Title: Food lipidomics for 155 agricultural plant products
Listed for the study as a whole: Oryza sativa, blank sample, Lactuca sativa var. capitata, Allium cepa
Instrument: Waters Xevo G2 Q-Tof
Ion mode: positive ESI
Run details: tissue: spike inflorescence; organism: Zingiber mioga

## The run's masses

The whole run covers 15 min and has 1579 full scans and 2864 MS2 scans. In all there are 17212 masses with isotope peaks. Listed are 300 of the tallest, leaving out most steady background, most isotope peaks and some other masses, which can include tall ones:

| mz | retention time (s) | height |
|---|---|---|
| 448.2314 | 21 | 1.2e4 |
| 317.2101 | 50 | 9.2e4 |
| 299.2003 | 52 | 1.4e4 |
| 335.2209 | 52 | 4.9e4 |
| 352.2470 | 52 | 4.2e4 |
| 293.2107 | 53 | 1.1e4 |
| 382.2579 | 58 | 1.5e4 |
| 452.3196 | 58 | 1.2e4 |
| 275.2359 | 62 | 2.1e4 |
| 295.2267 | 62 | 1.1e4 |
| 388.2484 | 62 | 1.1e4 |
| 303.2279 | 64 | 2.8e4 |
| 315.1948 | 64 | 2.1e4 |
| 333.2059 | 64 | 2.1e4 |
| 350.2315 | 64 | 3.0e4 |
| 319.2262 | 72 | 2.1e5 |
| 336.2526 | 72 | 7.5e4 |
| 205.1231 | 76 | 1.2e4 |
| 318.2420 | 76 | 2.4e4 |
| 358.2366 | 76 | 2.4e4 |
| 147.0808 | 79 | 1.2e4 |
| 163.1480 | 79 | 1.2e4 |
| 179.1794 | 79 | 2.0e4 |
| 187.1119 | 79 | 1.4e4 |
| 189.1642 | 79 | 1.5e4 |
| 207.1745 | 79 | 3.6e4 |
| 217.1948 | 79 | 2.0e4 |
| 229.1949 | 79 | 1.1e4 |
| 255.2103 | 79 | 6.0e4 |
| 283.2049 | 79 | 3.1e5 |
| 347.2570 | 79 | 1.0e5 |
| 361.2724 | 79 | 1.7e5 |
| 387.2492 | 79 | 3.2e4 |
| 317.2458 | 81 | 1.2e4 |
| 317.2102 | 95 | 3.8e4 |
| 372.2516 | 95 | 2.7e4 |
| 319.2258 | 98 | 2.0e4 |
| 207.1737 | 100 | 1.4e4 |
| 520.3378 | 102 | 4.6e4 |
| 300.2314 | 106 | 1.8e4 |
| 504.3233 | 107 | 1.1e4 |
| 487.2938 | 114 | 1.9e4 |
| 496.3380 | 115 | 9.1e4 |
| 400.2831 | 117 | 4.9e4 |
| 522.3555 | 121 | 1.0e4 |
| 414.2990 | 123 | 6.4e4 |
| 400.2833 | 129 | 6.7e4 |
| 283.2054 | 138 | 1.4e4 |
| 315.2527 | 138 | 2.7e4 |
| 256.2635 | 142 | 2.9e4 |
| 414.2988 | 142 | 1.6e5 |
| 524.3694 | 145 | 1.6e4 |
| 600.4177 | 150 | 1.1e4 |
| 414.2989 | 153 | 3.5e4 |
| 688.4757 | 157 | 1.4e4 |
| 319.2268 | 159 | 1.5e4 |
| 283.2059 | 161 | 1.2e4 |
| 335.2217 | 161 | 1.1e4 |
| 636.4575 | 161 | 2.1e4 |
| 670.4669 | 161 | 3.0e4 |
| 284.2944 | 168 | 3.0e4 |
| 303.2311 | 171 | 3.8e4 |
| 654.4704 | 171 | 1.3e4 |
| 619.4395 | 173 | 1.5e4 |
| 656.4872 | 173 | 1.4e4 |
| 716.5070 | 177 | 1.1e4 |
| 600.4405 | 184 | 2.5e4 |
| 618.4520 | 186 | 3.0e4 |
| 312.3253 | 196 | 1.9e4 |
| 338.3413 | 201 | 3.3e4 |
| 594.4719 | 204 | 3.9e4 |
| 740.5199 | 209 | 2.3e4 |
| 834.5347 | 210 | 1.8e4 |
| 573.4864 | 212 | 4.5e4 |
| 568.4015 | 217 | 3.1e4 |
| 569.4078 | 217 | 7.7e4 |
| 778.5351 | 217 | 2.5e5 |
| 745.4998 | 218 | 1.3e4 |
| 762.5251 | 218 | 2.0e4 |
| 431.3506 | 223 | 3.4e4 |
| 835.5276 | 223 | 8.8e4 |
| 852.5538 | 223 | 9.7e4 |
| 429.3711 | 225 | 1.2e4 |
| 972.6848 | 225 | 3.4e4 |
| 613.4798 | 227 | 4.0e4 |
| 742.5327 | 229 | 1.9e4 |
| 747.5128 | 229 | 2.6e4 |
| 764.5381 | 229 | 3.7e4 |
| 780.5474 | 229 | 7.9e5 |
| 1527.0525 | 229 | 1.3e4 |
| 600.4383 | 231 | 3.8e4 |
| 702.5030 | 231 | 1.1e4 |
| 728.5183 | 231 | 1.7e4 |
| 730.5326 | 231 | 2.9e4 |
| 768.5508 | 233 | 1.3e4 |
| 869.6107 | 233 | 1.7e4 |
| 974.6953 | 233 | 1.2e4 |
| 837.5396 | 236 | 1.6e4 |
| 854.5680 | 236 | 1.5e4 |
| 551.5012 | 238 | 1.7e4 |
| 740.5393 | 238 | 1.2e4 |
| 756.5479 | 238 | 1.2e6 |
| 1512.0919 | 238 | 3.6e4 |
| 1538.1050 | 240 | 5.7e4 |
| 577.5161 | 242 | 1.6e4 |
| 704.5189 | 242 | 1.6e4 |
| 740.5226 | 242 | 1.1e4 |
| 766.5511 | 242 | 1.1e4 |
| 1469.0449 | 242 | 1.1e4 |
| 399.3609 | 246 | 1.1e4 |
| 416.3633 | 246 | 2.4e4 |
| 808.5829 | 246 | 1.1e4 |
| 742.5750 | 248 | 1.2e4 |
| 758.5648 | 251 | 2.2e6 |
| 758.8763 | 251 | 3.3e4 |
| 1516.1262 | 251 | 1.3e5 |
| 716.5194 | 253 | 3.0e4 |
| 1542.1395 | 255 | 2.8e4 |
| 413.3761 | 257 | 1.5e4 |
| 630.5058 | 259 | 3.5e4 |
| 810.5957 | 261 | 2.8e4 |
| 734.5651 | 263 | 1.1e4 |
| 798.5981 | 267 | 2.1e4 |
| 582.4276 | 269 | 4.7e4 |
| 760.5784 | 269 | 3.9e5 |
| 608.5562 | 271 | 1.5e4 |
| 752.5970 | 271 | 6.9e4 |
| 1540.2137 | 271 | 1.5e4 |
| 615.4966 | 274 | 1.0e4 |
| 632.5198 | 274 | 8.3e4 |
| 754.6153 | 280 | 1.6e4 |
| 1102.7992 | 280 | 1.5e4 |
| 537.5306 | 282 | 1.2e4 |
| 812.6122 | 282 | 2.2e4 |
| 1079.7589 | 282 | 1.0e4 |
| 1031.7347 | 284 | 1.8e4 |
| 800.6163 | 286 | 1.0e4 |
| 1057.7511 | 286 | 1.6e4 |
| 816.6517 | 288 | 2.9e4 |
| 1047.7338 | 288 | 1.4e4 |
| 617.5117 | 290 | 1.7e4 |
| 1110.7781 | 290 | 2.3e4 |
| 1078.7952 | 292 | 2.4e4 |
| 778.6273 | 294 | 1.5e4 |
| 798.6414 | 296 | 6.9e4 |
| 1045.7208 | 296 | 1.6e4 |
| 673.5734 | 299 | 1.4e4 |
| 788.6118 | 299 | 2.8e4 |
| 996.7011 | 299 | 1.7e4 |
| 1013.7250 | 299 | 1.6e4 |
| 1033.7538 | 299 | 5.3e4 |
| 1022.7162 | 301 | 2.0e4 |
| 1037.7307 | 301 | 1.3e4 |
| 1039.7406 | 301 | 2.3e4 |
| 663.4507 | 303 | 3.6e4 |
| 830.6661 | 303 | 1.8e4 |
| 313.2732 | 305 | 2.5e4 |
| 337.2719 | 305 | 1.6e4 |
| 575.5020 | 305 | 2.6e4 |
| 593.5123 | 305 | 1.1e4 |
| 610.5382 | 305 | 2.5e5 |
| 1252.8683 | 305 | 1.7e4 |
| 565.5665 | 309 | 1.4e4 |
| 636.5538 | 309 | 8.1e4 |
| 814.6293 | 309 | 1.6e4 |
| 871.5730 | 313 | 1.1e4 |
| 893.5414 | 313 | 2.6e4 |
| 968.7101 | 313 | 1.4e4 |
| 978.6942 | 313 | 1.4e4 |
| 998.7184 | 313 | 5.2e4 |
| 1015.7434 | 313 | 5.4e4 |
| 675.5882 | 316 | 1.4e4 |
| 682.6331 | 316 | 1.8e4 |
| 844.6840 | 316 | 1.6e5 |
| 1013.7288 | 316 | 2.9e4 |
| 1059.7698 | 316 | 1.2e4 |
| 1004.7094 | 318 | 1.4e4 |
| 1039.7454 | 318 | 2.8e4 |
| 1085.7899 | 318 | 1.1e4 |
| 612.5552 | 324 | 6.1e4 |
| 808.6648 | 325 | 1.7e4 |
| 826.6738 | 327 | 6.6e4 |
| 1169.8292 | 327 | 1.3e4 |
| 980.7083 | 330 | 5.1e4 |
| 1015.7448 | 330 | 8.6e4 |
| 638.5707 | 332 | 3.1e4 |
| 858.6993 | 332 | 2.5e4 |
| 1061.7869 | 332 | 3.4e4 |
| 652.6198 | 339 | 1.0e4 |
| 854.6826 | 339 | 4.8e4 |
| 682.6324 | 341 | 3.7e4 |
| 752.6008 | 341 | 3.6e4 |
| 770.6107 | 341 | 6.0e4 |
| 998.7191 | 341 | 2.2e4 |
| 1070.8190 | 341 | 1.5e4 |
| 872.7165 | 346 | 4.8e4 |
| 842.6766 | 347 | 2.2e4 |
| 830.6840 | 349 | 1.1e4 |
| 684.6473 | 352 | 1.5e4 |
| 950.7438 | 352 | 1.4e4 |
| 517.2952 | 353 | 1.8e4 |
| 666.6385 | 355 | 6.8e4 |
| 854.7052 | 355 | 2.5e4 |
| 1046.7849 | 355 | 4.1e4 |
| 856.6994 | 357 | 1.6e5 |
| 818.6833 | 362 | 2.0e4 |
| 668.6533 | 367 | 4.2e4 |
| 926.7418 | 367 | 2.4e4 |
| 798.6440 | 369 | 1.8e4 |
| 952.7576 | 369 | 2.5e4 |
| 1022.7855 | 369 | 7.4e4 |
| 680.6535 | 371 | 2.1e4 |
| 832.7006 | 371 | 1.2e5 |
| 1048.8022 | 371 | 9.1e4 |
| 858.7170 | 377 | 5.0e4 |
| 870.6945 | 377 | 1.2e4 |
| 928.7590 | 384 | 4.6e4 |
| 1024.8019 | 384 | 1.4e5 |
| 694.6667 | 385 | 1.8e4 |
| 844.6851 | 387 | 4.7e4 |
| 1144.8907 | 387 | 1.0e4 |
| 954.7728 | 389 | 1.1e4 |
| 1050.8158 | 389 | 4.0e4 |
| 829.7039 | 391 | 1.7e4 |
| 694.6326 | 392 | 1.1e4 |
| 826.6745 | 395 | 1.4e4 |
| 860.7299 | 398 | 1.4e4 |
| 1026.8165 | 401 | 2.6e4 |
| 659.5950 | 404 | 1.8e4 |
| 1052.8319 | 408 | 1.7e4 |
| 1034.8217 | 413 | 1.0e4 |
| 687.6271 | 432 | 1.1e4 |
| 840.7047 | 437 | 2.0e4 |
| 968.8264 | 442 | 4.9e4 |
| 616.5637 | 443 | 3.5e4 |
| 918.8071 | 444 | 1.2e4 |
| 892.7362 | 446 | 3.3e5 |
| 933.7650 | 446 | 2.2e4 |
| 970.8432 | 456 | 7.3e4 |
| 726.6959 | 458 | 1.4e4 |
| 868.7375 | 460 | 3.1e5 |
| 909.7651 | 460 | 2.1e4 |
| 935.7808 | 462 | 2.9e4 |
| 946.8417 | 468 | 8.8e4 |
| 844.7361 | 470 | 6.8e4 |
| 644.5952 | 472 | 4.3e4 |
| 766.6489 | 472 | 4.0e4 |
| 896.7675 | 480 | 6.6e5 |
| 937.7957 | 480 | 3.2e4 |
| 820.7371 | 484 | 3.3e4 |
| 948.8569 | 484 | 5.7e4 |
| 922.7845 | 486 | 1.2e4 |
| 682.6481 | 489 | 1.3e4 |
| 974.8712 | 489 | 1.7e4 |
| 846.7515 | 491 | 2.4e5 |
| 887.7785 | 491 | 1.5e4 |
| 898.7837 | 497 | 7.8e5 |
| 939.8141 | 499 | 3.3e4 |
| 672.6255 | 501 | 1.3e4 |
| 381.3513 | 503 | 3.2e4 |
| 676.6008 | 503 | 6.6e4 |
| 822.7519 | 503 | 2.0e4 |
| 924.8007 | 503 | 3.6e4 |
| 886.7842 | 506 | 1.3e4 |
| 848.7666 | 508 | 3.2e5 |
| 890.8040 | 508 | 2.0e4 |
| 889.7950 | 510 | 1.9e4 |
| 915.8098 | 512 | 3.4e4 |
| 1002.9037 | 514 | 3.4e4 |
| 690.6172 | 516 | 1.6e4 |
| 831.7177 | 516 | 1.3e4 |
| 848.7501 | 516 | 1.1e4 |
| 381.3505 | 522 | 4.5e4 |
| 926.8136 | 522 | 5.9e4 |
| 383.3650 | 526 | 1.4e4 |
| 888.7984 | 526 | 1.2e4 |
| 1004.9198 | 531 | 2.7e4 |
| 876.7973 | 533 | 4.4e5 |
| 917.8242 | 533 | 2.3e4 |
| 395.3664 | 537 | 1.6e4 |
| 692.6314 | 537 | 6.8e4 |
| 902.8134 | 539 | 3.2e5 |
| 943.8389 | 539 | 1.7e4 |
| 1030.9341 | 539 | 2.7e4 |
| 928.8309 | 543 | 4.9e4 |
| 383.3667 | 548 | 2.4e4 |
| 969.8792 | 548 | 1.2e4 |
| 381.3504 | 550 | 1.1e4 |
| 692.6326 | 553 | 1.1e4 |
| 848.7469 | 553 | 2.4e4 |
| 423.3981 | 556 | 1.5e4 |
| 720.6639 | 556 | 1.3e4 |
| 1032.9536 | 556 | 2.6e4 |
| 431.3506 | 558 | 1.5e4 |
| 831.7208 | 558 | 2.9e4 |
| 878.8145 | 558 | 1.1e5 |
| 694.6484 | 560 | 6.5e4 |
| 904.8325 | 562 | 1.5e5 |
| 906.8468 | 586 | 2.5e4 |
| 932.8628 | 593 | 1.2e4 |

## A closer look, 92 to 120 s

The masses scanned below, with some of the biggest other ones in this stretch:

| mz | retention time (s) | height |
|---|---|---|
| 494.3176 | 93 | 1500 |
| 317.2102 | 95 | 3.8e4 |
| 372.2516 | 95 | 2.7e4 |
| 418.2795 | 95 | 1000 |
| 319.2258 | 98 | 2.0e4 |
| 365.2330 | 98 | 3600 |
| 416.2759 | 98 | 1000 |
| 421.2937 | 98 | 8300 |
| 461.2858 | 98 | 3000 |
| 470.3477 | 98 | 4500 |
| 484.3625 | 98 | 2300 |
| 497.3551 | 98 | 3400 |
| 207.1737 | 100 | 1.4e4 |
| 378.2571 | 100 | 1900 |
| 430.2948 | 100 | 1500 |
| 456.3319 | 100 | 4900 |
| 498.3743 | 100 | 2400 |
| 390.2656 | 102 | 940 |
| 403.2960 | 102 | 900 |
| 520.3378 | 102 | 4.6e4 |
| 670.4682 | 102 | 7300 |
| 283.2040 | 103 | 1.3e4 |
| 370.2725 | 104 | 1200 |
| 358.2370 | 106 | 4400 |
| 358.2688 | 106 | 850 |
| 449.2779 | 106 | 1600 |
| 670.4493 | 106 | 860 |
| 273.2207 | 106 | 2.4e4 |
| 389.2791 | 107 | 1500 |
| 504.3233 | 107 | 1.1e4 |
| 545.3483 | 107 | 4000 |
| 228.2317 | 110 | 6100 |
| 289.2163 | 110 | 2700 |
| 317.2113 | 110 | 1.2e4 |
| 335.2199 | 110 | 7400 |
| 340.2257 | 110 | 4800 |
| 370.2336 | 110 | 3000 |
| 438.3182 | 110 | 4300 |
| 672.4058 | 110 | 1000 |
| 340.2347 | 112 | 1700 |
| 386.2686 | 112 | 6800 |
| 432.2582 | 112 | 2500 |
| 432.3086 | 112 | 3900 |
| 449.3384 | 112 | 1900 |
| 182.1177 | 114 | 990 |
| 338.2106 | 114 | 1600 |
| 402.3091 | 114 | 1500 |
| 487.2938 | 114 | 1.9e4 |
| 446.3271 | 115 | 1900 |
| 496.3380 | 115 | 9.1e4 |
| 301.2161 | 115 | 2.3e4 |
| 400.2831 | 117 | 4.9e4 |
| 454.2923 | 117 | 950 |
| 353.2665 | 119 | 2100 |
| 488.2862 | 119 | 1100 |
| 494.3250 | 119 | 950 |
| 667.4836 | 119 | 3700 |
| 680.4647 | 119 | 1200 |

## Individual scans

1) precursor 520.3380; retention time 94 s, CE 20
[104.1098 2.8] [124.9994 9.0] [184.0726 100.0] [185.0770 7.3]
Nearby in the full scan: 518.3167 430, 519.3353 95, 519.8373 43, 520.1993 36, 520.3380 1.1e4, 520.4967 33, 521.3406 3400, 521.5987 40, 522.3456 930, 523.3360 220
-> Likely formula C26H50NO7P ([M+H]+, ion C26H51NO7P+). Confidence 0.97. Likely class: Glycerophospholipids.
Peak assignments: 184.0726: C5H15NO4P+ | 124.9994: C2H6O4P+

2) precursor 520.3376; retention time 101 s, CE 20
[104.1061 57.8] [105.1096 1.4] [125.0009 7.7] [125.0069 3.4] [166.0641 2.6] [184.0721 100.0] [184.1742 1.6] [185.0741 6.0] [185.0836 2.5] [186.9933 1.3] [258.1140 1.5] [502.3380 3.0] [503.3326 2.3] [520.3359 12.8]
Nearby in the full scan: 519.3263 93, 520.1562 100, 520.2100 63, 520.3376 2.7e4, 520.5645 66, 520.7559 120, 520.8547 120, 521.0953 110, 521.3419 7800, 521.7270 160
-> LPC 18:2, C26H50NO7P, [M+H]+; lysophosphatidylcholine by its class-specific fragments.
Peak assignments: 520.3359: C26H51NO7P+ precursor | 104.1061: C5H14NO+

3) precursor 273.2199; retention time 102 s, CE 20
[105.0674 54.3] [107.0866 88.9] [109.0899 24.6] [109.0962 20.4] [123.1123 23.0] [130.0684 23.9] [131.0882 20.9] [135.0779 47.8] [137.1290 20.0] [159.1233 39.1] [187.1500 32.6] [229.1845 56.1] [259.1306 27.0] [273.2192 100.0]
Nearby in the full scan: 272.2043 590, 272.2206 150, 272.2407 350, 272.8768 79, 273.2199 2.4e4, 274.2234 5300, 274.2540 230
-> Not annotated.

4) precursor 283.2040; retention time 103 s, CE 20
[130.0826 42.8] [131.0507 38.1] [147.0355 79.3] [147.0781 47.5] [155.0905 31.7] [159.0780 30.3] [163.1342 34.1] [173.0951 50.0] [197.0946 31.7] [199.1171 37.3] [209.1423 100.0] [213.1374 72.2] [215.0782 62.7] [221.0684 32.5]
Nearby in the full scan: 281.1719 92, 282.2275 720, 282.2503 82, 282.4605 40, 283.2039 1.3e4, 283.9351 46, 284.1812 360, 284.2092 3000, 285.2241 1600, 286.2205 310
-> Best ion formula, uncertain: C20H27O+. This scan alone may not settle the call. Some main peaks are unassigned, so the spectrum may be mixed.

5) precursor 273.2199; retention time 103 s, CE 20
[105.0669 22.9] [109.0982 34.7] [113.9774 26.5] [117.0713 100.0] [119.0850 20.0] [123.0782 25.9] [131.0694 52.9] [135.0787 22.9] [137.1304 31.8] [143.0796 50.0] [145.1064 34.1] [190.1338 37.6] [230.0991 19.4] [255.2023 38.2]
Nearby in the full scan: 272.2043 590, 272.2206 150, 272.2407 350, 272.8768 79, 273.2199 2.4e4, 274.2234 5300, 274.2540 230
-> Small ions: 119.0850 C9H11+.

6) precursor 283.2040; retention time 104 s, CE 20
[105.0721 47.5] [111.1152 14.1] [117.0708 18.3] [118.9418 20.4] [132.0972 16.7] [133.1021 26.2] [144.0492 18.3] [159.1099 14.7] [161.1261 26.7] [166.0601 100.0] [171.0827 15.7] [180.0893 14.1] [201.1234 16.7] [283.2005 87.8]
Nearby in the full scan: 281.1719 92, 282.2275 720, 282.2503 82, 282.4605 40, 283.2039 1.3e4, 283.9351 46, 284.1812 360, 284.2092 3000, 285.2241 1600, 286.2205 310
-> Small ions: 133.1021 C10H13+, 117.0708 C9H9+.

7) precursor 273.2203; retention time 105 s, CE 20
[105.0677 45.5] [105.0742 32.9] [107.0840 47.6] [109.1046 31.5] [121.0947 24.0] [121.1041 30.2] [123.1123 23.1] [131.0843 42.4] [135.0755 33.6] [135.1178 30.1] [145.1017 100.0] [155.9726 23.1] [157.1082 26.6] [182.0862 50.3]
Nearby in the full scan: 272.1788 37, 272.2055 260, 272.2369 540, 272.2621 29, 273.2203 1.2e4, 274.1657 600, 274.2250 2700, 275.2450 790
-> The ion is C19H29O+. Some main peaks are unassigned, so the spectrum may be mixed.

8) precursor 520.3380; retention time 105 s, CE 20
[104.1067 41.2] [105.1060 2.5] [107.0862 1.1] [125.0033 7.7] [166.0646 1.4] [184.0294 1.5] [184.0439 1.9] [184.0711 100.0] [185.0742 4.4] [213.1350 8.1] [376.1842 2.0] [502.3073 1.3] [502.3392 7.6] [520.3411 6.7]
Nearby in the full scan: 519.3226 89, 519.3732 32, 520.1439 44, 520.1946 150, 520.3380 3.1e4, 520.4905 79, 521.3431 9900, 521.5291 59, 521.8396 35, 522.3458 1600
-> The ion is C26H51NO7P+. This scan alone may not settle the call.

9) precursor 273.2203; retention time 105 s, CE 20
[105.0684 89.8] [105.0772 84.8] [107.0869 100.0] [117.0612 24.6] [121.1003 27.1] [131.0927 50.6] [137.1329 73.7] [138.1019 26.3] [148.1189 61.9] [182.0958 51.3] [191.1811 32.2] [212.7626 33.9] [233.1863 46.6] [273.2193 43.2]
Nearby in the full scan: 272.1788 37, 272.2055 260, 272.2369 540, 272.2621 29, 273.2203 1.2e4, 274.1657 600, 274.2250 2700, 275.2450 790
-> The ion is C19H29O+. Some main peaks are unassigned, so the spectrum may be mixed.

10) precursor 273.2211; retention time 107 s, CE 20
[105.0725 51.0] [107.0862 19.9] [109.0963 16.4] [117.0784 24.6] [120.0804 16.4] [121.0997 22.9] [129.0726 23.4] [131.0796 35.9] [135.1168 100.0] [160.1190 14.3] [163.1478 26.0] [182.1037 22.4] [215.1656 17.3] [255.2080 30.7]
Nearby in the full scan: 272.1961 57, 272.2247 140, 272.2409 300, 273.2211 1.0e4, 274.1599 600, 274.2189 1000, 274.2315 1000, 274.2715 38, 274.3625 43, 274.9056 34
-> Small ions: 163.1478 C12H19+, 135.1168 C10H15+, 107.0862 C8H11+.

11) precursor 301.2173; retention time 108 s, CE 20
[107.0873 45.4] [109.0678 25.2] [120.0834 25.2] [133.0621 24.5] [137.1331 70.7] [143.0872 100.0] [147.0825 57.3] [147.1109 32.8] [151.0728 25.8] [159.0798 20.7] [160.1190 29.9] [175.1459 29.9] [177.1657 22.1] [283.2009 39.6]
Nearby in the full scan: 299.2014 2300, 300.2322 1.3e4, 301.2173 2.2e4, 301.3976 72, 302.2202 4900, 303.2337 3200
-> Small ions: 137.1331 C10H17+.

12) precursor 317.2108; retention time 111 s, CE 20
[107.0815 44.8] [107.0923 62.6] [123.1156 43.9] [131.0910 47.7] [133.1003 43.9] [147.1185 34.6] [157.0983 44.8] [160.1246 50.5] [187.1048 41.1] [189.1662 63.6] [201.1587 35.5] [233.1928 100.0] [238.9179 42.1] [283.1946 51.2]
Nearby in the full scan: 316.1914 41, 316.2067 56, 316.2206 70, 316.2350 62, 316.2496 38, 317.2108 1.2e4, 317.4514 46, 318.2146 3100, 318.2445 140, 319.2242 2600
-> Best ion formula, uncertain: C20H29O3+. This scan alone may not settle the call. Some main peaks are unassigned, so the spectrum may be mixed.

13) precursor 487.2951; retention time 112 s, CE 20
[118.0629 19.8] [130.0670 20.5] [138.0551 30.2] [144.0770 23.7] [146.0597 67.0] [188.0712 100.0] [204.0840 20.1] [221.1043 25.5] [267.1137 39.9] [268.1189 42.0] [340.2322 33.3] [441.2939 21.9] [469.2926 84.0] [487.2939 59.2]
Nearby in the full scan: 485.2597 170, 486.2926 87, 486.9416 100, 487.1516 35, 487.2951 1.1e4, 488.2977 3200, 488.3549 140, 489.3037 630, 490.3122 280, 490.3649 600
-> Small ions: 138.0551 C7H8NO2+.

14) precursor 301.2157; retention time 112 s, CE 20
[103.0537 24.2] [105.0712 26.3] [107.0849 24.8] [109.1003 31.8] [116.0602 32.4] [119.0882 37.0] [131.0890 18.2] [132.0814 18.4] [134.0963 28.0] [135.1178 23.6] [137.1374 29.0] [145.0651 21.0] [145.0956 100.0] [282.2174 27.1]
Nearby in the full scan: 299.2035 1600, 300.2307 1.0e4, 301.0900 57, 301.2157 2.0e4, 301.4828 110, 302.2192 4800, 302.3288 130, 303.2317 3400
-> Small ions: 109.1003 C8H13+, 107.0849 C8H11+, 103.0537 C8H7+.

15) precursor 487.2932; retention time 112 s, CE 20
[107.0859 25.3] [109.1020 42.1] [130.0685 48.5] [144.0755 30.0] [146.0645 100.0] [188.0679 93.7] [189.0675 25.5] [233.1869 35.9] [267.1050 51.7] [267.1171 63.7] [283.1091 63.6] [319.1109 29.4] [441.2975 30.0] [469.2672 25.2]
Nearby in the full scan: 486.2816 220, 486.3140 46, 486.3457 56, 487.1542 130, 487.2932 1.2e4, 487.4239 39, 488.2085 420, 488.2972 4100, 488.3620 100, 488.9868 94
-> Small ions: 109.1020 C8H13+, 107.0859 C8H11+.

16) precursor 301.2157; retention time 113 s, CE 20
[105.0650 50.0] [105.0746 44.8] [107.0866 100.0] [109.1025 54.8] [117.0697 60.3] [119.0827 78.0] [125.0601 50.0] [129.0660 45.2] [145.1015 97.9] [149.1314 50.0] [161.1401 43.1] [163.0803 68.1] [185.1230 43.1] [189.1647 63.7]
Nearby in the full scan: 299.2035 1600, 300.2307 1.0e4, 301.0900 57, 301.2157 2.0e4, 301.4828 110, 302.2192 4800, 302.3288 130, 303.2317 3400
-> Best ion formula, uncertain: C20H29O2+. Some main peaks are unassigned, so the spectrum may be mixed.

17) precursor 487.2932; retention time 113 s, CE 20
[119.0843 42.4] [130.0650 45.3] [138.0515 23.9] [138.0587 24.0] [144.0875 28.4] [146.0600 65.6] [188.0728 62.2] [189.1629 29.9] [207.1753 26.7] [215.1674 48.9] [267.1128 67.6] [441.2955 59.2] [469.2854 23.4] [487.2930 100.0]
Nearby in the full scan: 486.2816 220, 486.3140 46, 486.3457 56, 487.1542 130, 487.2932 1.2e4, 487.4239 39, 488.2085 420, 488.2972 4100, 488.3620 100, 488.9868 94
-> Mass differences fit H2O to 469.2854. Small ions: 130.0650 C9H8N+.

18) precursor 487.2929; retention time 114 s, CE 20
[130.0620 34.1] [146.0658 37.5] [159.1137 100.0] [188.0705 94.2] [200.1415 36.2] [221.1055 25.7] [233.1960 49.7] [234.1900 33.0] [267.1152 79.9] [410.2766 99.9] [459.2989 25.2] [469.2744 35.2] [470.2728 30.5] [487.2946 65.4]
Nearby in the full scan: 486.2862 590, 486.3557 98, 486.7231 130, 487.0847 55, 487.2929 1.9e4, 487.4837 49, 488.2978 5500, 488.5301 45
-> Best ion formula, uncertain: C29H44O4P+. This scan alone may not settle the call.

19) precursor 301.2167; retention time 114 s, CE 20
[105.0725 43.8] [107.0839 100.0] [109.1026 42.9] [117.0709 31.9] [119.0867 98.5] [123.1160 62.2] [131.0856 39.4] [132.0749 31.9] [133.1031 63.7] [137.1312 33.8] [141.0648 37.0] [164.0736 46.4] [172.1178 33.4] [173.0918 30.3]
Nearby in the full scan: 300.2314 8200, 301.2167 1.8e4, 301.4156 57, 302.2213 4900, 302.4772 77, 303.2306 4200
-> Best ion formula, uncertain: C20H29O2+. This scan alone may not settle the call. Some main peaks are unassigned, so the spectrum may be mixed.

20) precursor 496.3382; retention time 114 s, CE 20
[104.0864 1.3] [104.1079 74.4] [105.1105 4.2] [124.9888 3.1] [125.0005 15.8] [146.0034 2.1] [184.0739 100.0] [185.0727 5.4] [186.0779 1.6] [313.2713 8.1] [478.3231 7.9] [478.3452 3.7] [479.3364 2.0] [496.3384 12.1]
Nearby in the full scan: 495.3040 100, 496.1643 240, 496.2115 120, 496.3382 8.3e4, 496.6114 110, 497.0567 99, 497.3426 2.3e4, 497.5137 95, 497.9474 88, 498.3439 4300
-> Level 3: LPC 16:0 | C24H50NO7P | [M+H]+.
Peak assignments: 496.3384: C24H51NO7P+ precursor | 184.0739: C5H15NO4P+ | 125.0005: C2H6O4P+ | 104.1079: C5H14NO+

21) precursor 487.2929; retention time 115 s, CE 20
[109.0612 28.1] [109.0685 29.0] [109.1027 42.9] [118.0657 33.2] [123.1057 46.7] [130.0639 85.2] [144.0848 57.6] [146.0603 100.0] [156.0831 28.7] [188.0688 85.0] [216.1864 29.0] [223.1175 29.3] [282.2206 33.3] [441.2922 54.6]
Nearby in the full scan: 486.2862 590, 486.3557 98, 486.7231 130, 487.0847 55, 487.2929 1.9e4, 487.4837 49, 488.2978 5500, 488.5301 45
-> Small ions: 118.0657 C8H8N+.

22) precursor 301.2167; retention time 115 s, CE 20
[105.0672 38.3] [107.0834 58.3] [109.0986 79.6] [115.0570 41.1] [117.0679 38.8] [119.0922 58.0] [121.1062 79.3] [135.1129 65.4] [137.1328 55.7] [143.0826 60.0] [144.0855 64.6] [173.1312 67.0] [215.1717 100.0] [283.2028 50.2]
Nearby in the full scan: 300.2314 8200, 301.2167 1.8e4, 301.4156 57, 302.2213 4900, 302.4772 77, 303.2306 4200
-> Best ion formula, uncertain: C20H29O2+. This scan alone may not settle the call. Some main peaks are unassigned, so the spectrum may be mixed.

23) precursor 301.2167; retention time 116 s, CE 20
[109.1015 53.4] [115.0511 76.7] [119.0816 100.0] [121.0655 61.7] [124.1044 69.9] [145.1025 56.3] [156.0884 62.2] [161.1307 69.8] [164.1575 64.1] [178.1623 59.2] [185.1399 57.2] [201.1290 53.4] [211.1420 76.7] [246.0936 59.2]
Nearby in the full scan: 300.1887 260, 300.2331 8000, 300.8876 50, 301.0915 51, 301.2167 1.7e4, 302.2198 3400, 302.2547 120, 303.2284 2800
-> Best ion formula, uncertain: C20H29O2+. This scan alone may not settle the call. Some main peaks are unassigned, so the spectrum may be mixed.

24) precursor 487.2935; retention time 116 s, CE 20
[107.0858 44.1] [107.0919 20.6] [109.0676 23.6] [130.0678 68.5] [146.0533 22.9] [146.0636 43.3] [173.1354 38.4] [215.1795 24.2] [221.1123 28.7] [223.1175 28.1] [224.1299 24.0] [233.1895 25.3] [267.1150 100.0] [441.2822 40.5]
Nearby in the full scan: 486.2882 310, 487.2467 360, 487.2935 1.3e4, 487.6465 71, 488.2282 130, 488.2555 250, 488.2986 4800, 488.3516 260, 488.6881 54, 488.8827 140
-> Best ion formula, uncertain: C29H44O4P+. This scan alone may not settle the call. Some main peaks are unassigned, so the spectrum may be mixed.

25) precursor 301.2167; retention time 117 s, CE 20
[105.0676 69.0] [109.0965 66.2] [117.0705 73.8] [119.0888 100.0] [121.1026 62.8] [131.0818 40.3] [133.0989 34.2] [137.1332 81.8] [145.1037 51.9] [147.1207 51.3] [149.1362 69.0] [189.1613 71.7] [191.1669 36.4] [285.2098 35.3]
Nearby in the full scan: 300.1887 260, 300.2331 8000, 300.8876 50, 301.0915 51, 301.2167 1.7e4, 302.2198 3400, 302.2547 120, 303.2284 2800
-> Best ion formula, uncertain: C20H29O2+. This scan alone may not settle the call. Some main peaks are unassigned, so the spectrum may be mixed.

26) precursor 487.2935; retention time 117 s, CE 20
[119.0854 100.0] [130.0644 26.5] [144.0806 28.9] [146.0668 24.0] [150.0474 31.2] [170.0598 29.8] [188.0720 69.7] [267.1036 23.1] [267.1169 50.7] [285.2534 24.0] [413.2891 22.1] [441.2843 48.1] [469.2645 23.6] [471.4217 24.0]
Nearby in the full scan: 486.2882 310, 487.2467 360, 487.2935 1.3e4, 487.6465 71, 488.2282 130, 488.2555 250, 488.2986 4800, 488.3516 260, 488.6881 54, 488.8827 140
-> Small ions: 144.0806 C10H10N+, 130.0644 C9H8N+, 119.0854 C9H11+.

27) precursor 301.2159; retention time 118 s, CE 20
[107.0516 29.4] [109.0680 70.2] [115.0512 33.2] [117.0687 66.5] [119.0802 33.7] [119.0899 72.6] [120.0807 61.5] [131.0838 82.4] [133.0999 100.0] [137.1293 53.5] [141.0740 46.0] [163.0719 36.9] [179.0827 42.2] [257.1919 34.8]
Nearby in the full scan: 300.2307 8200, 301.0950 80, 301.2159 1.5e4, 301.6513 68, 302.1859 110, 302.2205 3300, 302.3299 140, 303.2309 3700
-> Unknown.

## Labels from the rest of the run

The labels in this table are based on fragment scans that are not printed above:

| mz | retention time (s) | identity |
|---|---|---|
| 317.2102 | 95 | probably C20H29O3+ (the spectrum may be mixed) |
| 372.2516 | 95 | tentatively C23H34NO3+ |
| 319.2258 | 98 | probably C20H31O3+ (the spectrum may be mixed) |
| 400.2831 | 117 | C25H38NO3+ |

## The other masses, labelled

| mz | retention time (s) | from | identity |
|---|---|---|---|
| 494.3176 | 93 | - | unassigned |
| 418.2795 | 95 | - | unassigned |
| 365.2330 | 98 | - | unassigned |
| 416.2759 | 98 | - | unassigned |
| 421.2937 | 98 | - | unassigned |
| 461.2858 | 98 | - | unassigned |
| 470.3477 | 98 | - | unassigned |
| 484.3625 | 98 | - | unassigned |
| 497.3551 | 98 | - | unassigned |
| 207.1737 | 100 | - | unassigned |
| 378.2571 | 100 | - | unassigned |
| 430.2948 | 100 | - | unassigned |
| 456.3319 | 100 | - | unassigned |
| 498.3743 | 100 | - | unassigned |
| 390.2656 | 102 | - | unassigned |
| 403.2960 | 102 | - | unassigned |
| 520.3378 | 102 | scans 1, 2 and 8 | LPC 18:2, C26H50NO7P [M+H]+ |
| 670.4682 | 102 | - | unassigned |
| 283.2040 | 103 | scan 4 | tentatively C20H27O+ (the spectrum may be mixed) |
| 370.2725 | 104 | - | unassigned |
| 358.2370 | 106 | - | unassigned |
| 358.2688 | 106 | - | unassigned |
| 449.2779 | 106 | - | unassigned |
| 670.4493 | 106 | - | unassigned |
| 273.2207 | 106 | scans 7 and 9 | probably C19H29O+ (the spectrum may be mixed) |
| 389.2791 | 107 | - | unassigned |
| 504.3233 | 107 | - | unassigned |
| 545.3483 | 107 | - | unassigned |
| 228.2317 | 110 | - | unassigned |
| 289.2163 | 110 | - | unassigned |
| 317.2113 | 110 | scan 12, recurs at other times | tentatively C20H29O3+ (the spectrum may be mixed) (perhaps background, or a peak's tail) |
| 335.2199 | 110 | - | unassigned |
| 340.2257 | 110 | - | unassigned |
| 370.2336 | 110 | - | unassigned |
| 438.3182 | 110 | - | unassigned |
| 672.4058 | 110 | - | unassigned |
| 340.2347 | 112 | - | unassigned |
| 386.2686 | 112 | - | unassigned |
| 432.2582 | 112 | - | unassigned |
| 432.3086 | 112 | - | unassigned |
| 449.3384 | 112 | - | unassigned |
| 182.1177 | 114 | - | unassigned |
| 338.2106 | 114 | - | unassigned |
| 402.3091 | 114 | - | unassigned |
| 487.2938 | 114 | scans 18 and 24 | tentatively C29H44O4P+ |
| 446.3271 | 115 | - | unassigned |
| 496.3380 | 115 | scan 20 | LPC 16:0, C24H50NO7P [M+H]+ |
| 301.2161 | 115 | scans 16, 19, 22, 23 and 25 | tentatively C20H29O2+ (the spectrum may be mixed) |
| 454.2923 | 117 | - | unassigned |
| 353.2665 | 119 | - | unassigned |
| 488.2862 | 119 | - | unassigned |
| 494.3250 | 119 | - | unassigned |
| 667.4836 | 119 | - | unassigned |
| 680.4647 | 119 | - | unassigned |